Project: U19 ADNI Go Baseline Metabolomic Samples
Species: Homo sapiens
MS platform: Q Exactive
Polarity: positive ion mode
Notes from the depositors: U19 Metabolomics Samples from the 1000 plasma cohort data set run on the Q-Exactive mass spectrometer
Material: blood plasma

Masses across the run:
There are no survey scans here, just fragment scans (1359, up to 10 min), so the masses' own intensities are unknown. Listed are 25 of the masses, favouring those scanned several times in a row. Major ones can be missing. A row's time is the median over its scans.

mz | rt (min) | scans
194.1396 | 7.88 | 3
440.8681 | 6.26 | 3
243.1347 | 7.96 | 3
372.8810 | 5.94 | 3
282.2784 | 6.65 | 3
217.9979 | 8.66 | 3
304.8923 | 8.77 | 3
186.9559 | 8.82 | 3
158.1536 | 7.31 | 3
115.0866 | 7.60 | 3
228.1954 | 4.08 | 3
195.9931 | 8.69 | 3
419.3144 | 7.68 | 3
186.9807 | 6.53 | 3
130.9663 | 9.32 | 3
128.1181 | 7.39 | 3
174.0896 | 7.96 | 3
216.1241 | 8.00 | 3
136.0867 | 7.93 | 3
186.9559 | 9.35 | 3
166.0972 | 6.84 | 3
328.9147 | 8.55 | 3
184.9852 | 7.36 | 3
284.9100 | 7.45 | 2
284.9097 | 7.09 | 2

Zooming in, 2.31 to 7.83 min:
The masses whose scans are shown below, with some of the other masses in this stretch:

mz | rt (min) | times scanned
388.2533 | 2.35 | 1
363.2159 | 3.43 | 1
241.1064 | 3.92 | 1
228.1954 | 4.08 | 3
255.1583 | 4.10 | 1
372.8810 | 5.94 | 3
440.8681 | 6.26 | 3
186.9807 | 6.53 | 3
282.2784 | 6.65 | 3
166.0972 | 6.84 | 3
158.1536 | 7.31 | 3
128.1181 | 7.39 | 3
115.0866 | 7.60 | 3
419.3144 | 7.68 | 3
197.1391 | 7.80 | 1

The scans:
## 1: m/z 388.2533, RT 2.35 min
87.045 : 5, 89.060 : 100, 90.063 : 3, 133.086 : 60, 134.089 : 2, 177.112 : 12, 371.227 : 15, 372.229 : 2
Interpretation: C16H34O9, seen as [M+NH4]+; assigned to Octaethylene glycol, OCCOCCOCCOCCOCCOCCOCCOCCO. (p = 0.90). Likely class: Organooxygen compounds.
Structure candidates for C16H34O9 [M+NH4]+, most likely first:
- Octaethylene glycol, OCCOCCOCCOCCOCCOCCOCCOCCO: 0.90
- other: 0.10
Annotated peaks:
- m/z 87.045 C4H7O2+
- m/z 89.060 C4H9O2+ from *CCOCCO
- m/z 133.086 C6H13O3+ from *CCOCCOCCO
- m/z 177.112 C8H17O4+ from *CCOCCOCCOCCO
- m/z 371.227 C16H35O9+

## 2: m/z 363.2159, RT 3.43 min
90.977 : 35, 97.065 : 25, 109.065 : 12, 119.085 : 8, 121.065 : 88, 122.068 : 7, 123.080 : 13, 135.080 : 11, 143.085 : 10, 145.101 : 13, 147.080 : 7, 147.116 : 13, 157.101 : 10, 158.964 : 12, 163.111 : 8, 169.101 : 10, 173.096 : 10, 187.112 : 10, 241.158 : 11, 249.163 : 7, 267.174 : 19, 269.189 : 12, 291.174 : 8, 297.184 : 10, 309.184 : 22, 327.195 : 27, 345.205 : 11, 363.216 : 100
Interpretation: C21H30O5, seen as [M+H]+. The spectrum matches Hydrocortisone, CC12CCC(=O)C=C1CCC1C2C(O)CC2(C)C1CCC2(O)C(=O)CO (MSI level 2). (Lipids and lipid-like molecules > Steroids and steroid derivatives).
Annotated peaks:
- m/z 97.065 C6H9O+
- m/z 109.065 C7H9O+
- m/z 119.085 C9H11+
- m/z 121.065 C8H9O+
- m/z 123.080 C8H11O+
- m/z 135.080 C9H11O+
- m/z 143.085 C11H11+
- m/z 145.101 C11H13+
- m/z 147.080 C10H11O+
- m/z 147.116 C11H15+
- m/z 157.101 C12H13+
- m/z 163.111 C11H15O+
- m/z 169.101 C13H13+
- m/z 173.096 C12H13O+
- m/z 187.112 C13H15O+
- m/z 241.158 C17H21O+
- m/z 249.163 C19H21+
- m/z 267.174 C19H23O+
- m/z 269.189 C19H25O+
- m/z 291.174 C21H23O+
- m/z 297.184 C20H25O2+
- m/z 309.184 C21H25O2+
- m/z 327.195 C21H27O3+
- m/z 345.205 C21H29O4+
- m/z 363.216 precursor

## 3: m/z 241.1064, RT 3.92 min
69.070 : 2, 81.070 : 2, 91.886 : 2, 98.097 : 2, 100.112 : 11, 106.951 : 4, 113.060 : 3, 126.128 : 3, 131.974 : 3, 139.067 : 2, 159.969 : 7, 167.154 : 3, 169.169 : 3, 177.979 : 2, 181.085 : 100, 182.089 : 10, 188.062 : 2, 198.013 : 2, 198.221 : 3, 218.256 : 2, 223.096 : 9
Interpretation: Likely formula C12H16O5 ([M+H]+, ion C12H17O5+). (p = 0.98).
Structure candidates for C12H16O5 [M+H]+, most likely first:
- CMPF, CCCc1oc(CCC(=O)O)c(C(=O)O)c1C: 0.23
- other: 0.77
Annotated peaks:
- m/z 181.085 C10H13O3+
- m/z 223.096 C12H15O4+

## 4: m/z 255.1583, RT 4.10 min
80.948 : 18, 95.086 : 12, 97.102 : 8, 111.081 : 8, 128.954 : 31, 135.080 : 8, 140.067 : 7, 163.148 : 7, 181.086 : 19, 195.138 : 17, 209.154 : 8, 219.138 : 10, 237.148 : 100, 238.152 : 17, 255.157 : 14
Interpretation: Likely formula C14H22O4 ([M+H]+, ion C14H23O4+). (p = 0.98).
Annotated peaks:
- m/z 95.086 C7H11+
- m/z 97.102 C7H13+
- m/z 111.081 C7H11O+
- m/z 135.080 C9H11O+
- m/z 163.148 C12H19+
- m/z 181.086 C10H13O3+
- m/z 195.138 C12H19O2+
- m/z 209.154 C13H21O2+
- m/z 219.138 C14H19O2+
- m/z 237.148 C14H21O3+
- m/z 255.157 precursor

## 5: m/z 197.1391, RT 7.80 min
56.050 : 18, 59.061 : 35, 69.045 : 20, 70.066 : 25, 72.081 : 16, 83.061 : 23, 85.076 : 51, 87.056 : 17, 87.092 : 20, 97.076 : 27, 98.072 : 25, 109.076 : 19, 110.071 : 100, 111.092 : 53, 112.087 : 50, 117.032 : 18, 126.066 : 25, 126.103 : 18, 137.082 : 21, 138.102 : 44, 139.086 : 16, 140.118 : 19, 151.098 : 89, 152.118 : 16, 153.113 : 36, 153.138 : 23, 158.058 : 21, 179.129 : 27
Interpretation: The ion is C9H17N4O+. Another ion of the same compound would help confirm this. (p = 0.97).
Annotated peaks:
- m/z 56.050 C3H6N+
- m/z 59.061 C2H7N2+
- m/z 69.045 C3H5N2+
- m/z 70.066 C4H8N+
- m/z 72.081 C4H10N+
- m/z 83.061 C4H7N2+
- m/z 85.076 C4H9N2+
- m/z 87.056 C3H7N2O+
- m/z 87.092 C4H11N2+
- m/z 97.076 C5H9N2+
- m/z 98.072 C4H8N3+
- m/z 109.076 C6H9N2+
- m/z 110.071 C5H8N3+
- m/z 111.092 C6H11N2+
- m/z 112.087 C5H10N3+
- m/z 126.066 C5H8N3O+
- m/z 126.103 C6H12N3+
- m/z 137.082 C6H9N4+
- m/z 138.102 C7H12N3+
- m/z 139.086 C7H11N2O+
- m/z 140.118 C7H14N3+
- m/z 151.098 C7H11N4+
- m/z 152.118 C8H14N3+
- m/z 153.113 C7H13N4+
- m/z 179.129 C9H15N4+

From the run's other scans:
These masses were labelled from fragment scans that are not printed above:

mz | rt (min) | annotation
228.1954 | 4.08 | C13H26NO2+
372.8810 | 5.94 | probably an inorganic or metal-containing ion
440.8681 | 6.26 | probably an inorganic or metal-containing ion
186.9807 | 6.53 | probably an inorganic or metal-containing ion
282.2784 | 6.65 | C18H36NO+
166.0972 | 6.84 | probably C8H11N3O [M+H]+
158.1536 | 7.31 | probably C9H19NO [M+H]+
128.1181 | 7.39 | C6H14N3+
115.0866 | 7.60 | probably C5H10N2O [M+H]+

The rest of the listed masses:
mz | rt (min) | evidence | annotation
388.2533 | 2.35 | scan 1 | Octaethylene glycol, C16H34O9 [M+NH4]+, usually a lab contaminant
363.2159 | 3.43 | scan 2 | putatively Hydrocortisone, C21H30O5 [M+H]+
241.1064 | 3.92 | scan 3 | probably C12H16O5 [M+H]+
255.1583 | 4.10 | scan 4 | probably C14H22O4 [M+H]+
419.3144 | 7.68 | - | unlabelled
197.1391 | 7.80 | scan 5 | probably C9H17N4O+